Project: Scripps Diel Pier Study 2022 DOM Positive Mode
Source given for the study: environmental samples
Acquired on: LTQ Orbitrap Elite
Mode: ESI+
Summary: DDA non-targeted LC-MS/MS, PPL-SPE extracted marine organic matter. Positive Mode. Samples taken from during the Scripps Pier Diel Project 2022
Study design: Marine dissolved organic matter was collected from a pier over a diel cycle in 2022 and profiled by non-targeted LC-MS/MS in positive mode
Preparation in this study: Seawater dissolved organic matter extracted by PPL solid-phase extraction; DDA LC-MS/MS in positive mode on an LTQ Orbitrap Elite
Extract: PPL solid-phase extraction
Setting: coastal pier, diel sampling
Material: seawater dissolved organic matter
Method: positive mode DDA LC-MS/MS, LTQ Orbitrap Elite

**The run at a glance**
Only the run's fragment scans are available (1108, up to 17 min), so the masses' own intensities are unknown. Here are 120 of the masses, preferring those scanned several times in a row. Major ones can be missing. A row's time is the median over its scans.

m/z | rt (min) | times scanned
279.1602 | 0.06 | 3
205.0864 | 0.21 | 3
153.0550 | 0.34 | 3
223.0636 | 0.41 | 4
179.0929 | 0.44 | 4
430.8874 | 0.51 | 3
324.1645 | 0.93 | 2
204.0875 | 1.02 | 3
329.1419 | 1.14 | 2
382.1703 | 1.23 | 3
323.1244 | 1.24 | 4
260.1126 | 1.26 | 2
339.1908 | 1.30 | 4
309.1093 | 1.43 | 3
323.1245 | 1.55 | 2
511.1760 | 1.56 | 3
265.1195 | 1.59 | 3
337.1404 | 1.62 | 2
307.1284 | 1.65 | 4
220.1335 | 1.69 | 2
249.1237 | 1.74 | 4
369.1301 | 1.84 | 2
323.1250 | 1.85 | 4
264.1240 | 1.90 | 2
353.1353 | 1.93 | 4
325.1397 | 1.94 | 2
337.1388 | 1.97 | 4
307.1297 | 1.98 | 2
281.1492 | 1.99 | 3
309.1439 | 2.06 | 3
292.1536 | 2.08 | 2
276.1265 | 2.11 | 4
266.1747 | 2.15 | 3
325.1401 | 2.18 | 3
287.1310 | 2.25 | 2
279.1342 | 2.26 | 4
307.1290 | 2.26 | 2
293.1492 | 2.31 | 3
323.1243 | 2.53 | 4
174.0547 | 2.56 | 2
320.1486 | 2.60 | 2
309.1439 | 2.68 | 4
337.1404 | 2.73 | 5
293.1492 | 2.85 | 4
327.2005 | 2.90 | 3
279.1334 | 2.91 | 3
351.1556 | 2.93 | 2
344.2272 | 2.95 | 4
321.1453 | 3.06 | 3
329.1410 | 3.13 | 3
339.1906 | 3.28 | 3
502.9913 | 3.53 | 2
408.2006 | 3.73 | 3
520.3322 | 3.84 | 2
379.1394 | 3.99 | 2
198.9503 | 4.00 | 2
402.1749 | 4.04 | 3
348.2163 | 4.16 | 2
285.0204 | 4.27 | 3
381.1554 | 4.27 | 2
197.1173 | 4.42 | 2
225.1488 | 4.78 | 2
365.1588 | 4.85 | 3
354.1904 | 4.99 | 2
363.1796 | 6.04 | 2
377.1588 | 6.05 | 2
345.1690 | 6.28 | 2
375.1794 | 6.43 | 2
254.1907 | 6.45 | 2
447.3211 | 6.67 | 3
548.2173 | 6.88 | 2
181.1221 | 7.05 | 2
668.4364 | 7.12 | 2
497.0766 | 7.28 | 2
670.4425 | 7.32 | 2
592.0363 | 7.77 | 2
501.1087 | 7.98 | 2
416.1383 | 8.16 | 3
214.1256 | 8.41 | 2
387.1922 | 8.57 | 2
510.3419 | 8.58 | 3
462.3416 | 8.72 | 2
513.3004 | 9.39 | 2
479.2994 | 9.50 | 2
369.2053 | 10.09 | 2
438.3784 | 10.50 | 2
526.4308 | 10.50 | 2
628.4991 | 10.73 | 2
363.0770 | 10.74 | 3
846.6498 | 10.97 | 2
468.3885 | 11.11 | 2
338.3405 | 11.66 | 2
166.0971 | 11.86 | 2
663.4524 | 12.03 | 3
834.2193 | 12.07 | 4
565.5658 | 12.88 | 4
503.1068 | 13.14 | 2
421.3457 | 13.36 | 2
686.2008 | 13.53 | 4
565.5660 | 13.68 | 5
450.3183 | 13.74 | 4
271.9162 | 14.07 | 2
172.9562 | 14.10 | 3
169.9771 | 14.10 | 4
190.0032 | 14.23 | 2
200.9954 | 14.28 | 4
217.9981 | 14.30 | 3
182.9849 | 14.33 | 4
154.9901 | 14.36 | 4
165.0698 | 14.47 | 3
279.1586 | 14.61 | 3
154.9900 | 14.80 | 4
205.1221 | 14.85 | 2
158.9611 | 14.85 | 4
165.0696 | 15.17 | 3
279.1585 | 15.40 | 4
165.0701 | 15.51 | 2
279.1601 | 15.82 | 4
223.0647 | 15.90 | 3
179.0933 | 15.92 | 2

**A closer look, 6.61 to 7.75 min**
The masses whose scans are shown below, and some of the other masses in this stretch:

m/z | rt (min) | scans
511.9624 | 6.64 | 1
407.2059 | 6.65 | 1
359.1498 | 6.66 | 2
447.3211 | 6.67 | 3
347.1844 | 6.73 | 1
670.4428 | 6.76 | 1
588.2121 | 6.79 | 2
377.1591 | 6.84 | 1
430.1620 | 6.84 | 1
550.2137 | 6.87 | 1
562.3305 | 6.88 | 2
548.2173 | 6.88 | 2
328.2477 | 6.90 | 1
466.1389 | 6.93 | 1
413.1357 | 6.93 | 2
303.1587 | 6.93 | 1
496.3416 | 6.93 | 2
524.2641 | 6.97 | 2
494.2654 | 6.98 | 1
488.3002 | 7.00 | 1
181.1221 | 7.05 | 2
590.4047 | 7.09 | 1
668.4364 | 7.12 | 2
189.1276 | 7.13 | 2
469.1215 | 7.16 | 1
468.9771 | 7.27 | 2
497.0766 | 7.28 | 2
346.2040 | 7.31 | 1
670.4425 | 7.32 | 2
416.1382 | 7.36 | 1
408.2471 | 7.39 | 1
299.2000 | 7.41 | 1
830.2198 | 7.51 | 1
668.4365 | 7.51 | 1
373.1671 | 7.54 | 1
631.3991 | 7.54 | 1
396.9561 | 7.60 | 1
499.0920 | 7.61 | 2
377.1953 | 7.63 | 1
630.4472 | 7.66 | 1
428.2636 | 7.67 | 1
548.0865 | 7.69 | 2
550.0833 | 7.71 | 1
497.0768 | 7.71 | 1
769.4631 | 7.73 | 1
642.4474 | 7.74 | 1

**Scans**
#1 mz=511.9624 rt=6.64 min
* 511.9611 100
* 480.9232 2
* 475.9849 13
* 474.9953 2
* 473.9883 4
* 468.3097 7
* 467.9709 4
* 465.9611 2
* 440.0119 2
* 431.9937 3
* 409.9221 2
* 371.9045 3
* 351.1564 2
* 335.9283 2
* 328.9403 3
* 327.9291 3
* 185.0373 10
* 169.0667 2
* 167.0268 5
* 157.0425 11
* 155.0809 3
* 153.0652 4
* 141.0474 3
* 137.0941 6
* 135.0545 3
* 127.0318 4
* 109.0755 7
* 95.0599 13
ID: Neutral losses: HCl to 475.9849, CO2 to 467.9709, C6H8O6 to 335.9283. By mass alone: 155.0809 C7H11N2O2+, 153.0652 C7H9N2O2+, 109.0755 C6H9N2+, 95.0599 C5H7N2+.

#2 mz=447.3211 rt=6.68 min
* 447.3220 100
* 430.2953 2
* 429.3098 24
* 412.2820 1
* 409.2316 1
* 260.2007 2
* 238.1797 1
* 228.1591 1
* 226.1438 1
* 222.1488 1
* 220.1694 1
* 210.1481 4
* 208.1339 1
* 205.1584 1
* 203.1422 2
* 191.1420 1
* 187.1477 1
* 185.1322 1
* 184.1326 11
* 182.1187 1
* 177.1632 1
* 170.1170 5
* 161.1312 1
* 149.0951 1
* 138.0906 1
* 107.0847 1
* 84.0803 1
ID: Ion formula C26H43N2O4+; adduct and structure open. Estimated probability 1.00.
Possible structures for C26H42N2O4 [M+H]+ (probability): CC(C=CC1CC2(CO2)CC(CN)O1)=CCC1OC(C)C(NC(=O)C=CC(C)C)CC1C: 0.23 | CC1=NC2CCCCCCCC(=O)OC3CCC(CCCCCC(=O)OC1CC2)N=C3C (in silico): 0.03 | other: 0.74
Peaks: 161.1312: C12H17+ | 170.1170: C9H16NO2+ | 184.1326: C10H18NO2+ | 203.1422: C14H19O+ | 210.1481: C12H20NO2+ | 228.1591: C12H22NO3+ | 260.2007: C17H26NO+ loss of C9H17NO3 | 429.3098: C26H41N2O3+ loss of H2O | 447.3220: precursor

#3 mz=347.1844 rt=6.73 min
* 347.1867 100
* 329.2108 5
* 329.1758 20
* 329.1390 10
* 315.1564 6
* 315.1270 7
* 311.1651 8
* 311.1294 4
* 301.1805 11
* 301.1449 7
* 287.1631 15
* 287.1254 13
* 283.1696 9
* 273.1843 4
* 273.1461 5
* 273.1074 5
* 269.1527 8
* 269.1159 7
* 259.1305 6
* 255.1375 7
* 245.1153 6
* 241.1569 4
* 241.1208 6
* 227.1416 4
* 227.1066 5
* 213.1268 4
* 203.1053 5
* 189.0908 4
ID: Neutral losses: CH4O to 315.1564, C2H4O2 to 287.1631, C2H2O3 to 273.1843.

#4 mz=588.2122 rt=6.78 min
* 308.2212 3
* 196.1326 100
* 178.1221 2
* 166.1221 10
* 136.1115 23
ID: Formula only (level 4): ion C22H38NO17+; adduct uncertain.
Peaks: 136.1115: C9H14N+ | 166.1221: C10H16NO+ | 196.1326: C11H18NO2+

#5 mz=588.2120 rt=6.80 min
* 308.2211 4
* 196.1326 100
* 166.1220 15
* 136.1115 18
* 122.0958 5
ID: Level 4: C22H38NO17+.
Peaks: 122.0958: C8H12N+ | 136.1115: C9H14N+ | 166.1220: C10H16NO+ | 196.1326: C11H18NO2+

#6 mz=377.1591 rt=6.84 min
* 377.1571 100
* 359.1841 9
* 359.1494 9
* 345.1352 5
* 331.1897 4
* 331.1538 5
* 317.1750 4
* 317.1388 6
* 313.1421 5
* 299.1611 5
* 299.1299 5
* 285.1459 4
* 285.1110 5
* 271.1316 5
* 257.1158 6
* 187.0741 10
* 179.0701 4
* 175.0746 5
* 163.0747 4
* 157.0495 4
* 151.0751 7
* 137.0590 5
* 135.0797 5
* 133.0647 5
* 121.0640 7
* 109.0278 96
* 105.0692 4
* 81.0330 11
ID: Ion formula C20H25O7+; adduct and structure open. Estimated probability 1.00.
Peaks: 81.0330: C5H5O+ | 105.0692: C8H9+ | 109.0278: C6H5O2+ | 121.0640: C8H9O+ | 133.0647: C9H9O+ | 135.0797: C9H11O+ | 137.0590: C8H9O2+ | 151.0751: C9H11O2+ | 157.0495: C7H9O4+ | 163.0747: C10H11O2+ | 175.0746: C11H11O2+ | 179.0701: C10H11O3+ loss of C10H14O4 | 187.0741: C12H11O2+ loss of C8H14O5 | 257.1158: C16H17O3+ loss of C4H8O4 | 271.1316: C17H19O3+ loss of C3H6O4 | 285.1110: C17H17O4+ loss of C3H8O3 | 313.1421: C19H21O4+ loss of CH2O2 + H2O | 377.1571: precursor

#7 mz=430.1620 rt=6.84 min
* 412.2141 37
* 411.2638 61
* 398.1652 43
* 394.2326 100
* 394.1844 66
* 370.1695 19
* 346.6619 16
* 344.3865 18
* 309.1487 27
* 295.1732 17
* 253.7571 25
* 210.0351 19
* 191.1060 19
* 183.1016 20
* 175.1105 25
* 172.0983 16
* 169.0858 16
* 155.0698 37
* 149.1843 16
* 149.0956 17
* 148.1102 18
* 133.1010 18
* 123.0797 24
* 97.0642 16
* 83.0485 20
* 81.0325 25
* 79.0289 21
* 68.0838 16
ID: Neutral losses: HCl to 394.1844. By mass alone: 155.0698 C8H11O3+, 149.0956 C10H13O+, 133.1010 C10H13+, 123.0797 C8H11O+, 97.0642 C6H9O+, 83.0485 C5H7O+, 79.0289 C4H3N2+.

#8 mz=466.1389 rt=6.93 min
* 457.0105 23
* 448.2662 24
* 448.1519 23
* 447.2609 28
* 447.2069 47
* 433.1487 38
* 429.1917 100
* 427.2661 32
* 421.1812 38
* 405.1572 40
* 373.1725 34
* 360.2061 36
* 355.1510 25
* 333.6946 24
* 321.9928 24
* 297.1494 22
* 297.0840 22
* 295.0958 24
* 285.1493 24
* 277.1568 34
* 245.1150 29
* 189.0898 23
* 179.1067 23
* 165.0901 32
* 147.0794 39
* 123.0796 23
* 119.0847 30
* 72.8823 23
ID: By mass alone: 123.0796 C8H11O+, 119.0847 C9H11+.

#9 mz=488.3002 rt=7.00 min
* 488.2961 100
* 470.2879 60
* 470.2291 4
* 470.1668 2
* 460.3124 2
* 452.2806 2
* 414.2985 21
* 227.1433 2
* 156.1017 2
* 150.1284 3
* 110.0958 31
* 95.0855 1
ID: Ion formula C28H42NO6+; adduct and structure open. Estimated probability 0.98.
Peaks: 110.0958: C7H12N+ | 414.2985: C26H40NO3+ loss of C2H2O3 | 470.2879: C28H40NO5+ loss of H2O | 488.2961: precursor

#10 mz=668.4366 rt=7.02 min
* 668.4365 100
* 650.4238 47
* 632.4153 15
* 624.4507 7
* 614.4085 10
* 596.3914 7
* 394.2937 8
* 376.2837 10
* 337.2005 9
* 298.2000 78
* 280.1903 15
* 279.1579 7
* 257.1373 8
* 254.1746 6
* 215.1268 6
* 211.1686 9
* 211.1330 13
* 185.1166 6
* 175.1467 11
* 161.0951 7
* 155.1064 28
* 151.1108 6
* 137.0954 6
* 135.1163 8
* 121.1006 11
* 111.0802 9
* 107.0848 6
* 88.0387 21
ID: Ion formula C36H62NO10+; adduct and structure open. Estimated probability 0.93.
Peaks: 88.0387: C3H6NO2+ | 107.0848: C8H11+ | 111.0802: C7H11O+ | 121.1006: C9H13+ | 135.1163: C10H15+ | 137.0954: C9H13O+ | 151.1108: C10H15O+ | 155.1064: C9H15O2+ | 161.0951: C11H13O+ | 175.1467: C13H19+ | 185.1166: C10H17O3+ | 211.1686: C13H23O2+ | 215.1268: C11H19O4+ | 254.1746: C14H24NO3+ | 257.1373: C13H21O5+ | 279.1579: C16H23O4+ | 280.1903: C16H26NO3+ | 298.2000: C16H28NO4+ | 337.2005: C19H29O5+ | 376.2837: C23H38NO3+ | 394.2937: C23H40NO4+ | 596.3914: C36H54NO6+ | 650.4238: C36H60NO9+ loss of H2O | 668.4365: precursor

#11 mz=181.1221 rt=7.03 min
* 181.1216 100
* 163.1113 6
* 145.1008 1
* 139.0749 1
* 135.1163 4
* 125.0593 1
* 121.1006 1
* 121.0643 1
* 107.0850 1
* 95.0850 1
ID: Dihydroactinidiolide, C11H16O2, [M+H]+, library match (level 2). SMILES CC1(C)CCCC2(C)OC(=O)C=C12. Compound class: Organoheterocyclic compounds > Benzofurans.
Peaks: 95.0850: C7H11+ loss of C4H6O2 | 107.0850: C8H11+ loss of C3H6O2 | 121.1006: C9H13+ loss of C2H4O2 | 125.0593: C7H9O2+ loss of C4H8 | 135.1163: C10H15+ loss of CH2O2 | 139.0749: C8H11O2+ loss of C3H6 | 145.1008: C11H13+ loss of 2 H2O | 163.1113: C11H15O+ loss of H2O | 181.1216: precursor

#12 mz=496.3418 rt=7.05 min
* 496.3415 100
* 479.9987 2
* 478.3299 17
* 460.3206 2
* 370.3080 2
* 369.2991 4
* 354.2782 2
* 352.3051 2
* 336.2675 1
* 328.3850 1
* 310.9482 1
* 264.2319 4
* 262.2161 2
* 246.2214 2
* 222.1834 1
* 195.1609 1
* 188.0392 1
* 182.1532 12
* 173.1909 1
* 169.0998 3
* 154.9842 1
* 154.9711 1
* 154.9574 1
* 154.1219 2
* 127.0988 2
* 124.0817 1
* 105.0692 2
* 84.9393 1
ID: Ion formula C31H46NO4+; adduct and structure open. Estimated probability 0.94.
Peaks: 105.0692: C8H9+ | 154.1219: C9H16NO+ | 169.0998: C13H13+ | 182.1532: C11H20NO+ | 222.1834: C14H24NO+ | 246.2214: C17H28N+ | 262.2161: C17H28NO+ | 264.2319: C17H30NO+ | 336.2675: C24H34N+ loss of C7H12O4 | 354.2782: C24H36NO+ loss of C7H10O3 | 369.2991: C22H41O4+ loss of C9H5N | 370.3080: C25H40NO+ loss of C6H6O3 | 460.3206: C31H42NO2+ loss of 2 H2O | 478.3299: C31H44NO3+ loss of H2O | 496.3415: precursor

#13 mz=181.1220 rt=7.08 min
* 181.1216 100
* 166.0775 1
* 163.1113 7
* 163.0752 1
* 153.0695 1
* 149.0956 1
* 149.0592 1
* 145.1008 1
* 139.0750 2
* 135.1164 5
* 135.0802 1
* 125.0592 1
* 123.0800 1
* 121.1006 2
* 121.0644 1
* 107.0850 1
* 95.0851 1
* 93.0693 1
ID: Ion formula C11H17O2+; adduct and structure open. Estimated probability 1.00.
Possible structures for C11H16O2 [M+H]+ (probability): Dihydroactinidiolide, CC1(C)CCCC2(C)OC(=O)C=C12: 0.44 | 4,4-dimethyl-2-(2-oxopropyl)cyclohex-2-en-1-one, CC(=O)CC1=CC(C)(C)CCC1=O: 0.03 | other: 0.53
Peaks: 93.0693: C7H9+ loss of C4H8O2 | 95.0851: C7H11+ loss of C4H6O2 | 107.0850: C8H11+ loss of C3H6O2 | 121.0644: C8H9O+ loss of C3H8O | 121.1006: C9H13+ loss of C2H4O2 | 123.0800: C8H11O+ loss of C3H6O | 125.0592: C7H9O2+ loss of C4H8 | 135.0802: C9H11O+ loss of C2H6O | 135.1164: C10H15+ loss of CH2O2 | 139.0750: C8H11O2+ loss of C3H6 | 145.1008: C11H13+ loss of 2 H2O | 149.0956: C10H13O+ loss of CH4O | 163.1113: C11H15O+ loss of H2O | 181.1216: precursor

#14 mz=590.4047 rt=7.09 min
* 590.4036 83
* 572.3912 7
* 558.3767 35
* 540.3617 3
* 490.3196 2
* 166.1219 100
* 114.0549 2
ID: Ion formula C34H56NO7+; adduct and structure open. This scan alone may not settle the call. Estimated probability 0.93.
Peaks: 166.1219: C10H16NO+ | 558.3767: C33H52NO6+ loss of CH4O | 572.3912: C34H54NO6+ loss of H2O | 590.4036: precursor

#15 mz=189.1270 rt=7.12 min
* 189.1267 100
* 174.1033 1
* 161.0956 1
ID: Ion formula C13H17O+; adduct and structure open. Estimated probability 0.91.
Peaks: 161.0956: C11H13O+ loss of C2H4 | 174.1033: C12H14O+• | 189.1267: precursor

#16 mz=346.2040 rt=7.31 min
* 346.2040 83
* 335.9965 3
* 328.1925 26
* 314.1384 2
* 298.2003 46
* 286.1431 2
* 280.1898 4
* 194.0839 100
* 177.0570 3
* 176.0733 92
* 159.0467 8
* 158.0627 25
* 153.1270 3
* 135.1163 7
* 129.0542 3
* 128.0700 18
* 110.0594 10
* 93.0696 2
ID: Ion formula probably C17H32NO4S+. Estimated probability 0.87.
Peaks: 110.0594: C6H8NO+ | 128.0700: C6H10NO2+ | 135.1163: C10H15+ | 158.0627: C7H12NOS+ loss of C10H20O3 | 159.0467: C7H11O2S+ loss of C10H21NO2 | 176.0733: C7H14NO2S+ loss of C10H18O2 | 194.0839: C7H16NO3S+ loss of C10H16O | 298.2003: C16H28NO4+ loss of CH4S | 328.1925: C17H30NO3S+ loss of H2O | 346.2040: precursor

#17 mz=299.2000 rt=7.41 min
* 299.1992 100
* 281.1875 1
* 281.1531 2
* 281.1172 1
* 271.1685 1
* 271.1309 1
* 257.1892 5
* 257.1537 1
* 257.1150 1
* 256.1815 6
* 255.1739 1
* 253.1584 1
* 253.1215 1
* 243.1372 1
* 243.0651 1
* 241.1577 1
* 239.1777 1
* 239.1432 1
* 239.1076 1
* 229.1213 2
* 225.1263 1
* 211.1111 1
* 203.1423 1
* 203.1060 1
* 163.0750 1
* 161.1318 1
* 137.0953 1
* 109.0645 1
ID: Ion formula C20H27O2+; adduct and structure open. Estimated probability 0.99.
Peaks: 109.0645: C7H9O+ loss of C13H18O | 137.0953: C9H13O+ loss of C11H14O | 161.1318: C12H17+ loss of C8H10O2 | 163.0750: C10H11O2+ loss of C10H16 | 203.1060: C13H15O2+ loss of C7H12 | 203.1423: C14H19O+ loss of C6H8O | 211.1111: C15H15O+ loss of C5H12O | 225.1263: C16H17O+ loss of C4H10O | 229.1213: C15H17O2+ loss of C5H10 | 239.1777: C18H23+ loss of C2H4O2 | 241.1577: C17H21O+ loss of C3H6O | 243.1372: C16H19O2+ loss of C4H8 | 253.1584: C18H21O+ loss of C2H6O | 255.1739: C18H23O+ loss of C2H4O | 256.1815: C18H24O+• | 257.1892: C18H25O+ loss of C2H2O | 271.1685: C18H23O2+ loss of C2H4 | 281.1875: C20H25O+ loss of H2O | 299.1992: precursor

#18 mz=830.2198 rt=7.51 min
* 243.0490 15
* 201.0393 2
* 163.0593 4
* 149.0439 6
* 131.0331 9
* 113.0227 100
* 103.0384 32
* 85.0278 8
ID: By mass alone: 149.0439 C5H9O5+, 113.0227 C5H5O3+, 103.0384 C4H7O3+, 85.0278 C4H5O2+.

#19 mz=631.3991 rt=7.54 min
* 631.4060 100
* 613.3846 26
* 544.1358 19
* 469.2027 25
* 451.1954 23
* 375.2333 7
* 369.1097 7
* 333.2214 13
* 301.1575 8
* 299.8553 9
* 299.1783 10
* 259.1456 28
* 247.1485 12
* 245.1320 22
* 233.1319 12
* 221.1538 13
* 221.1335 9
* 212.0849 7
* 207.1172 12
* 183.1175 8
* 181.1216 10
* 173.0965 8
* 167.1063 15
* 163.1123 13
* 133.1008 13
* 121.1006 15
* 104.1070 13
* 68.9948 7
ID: By mass alone: 167.1063 C10H15O2+, 133.1008 C10H13+, 121.1006 C9H13+, 104.1070 C5H14NO+.

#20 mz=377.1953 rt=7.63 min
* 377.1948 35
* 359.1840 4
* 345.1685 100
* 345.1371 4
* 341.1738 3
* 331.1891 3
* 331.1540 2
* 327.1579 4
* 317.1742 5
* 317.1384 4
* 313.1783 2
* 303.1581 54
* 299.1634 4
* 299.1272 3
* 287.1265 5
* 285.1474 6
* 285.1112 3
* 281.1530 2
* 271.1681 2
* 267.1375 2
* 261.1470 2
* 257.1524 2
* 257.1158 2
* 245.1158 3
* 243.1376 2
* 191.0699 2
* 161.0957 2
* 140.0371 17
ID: Ion C21H29O6+, likely [M+H]+ of C21H28O6; structure open. Estimated probability 0.99.
Peaks: 285.1474: C18H21O3+ loss of C3H8O3 | 287.1265: C17H19O4+ loss of C4H10O2 | 299.1634: C19H23O3+ loss of C2H6O3 | 303.1581: C18H23O4+ loss of C3H6O2 | 317.1742: C19H25O4+ loss of C2H4O2 | 345.1685: C20H25O5+ loss of CH4O | 359.1840: C21H27O5+ loss of H2O | 377.1948: precursor

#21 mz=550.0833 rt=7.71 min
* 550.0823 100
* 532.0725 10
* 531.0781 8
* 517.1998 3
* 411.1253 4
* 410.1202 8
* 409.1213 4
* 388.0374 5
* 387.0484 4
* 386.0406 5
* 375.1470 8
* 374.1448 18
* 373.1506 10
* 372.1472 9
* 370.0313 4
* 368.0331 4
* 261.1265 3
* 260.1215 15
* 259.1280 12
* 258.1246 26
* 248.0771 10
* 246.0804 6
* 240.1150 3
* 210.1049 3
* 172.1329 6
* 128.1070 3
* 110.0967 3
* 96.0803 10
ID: By mass alone: 172.1329 C9H18NO2+, 96.0803 C6H10N+.

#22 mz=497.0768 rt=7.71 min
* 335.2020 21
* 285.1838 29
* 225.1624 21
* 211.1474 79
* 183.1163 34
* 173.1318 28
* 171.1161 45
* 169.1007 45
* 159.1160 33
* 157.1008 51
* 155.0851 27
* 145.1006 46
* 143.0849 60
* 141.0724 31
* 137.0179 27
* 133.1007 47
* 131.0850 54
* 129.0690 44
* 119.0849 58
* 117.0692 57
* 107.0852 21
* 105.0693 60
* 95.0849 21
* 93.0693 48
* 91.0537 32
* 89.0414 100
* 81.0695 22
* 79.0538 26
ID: By mass alone: 173.1318 C13H17+, 171.1161 C13H15+, 169.1007 C13H13+, 159.1160 C12H15+, 157.1008 C12H13+, 155.0851 C12H11+, 145.1006 C11H13+, 143.0849 C11H11+, 133.1007 C10H13+, 131.0850 C10H11+, 129.0690 C10H9+, 119.0849 C9H11+, 117.0692 C9H9+, 107.0852 C8H11+, 105.0693 C8H9+, 95.0849 C7H11+, 93.0693 C7H9+, 91.0537 C7H7+, 81.0695 C6H9+, 79.0538 C6H7+. Formula candidates: C18H25O12S2+ 0.11.

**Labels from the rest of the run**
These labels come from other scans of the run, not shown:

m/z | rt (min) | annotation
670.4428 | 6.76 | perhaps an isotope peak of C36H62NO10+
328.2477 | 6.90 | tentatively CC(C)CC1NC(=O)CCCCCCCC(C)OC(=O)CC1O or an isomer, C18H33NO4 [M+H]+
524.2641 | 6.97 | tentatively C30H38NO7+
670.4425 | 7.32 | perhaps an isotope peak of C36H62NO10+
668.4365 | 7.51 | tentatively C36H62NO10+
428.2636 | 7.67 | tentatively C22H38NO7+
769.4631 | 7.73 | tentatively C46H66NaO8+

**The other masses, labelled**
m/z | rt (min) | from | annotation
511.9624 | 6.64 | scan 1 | not assigned
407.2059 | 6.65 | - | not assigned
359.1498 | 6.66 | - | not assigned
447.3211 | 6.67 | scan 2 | C26H43N2O4+
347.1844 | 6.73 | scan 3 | not assigned
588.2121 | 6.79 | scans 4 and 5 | C22H38NO17+
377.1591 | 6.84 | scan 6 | C20H25O7+
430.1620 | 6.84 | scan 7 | not assigned
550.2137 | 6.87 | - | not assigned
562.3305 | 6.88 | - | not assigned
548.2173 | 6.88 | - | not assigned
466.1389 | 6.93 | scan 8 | not assigned
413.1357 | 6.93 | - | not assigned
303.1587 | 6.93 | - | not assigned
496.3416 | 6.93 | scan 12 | C31H46NO4+
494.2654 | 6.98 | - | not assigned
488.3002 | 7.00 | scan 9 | C28H42NO6+
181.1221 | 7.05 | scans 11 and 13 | putatively Dihydroactinidiolide, C11H16O2 [M+H]+
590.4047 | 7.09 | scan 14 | probably C34H56NO7+
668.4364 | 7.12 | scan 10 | C36H62NO10+
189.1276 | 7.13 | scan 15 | C13H17O+
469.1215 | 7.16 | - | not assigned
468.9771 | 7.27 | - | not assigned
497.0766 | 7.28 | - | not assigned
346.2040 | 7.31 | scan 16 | tentatively C17H32NO4S+
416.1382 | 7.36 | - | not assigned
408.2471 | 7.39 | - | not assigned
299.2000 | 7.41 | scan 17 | C20H27O2+
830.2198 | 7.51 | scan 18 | not assigned
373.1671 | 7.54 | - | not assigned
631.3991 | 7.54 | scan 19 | not assigned
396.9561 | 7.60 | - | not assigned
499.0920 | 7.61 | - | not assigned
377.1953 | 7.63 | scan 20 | probably C21H28O6 [M+H]+
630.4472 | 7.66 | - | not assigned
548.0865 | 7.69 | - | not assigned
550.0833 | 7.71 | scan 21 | not assigned
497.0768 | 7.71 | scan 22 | not assigned
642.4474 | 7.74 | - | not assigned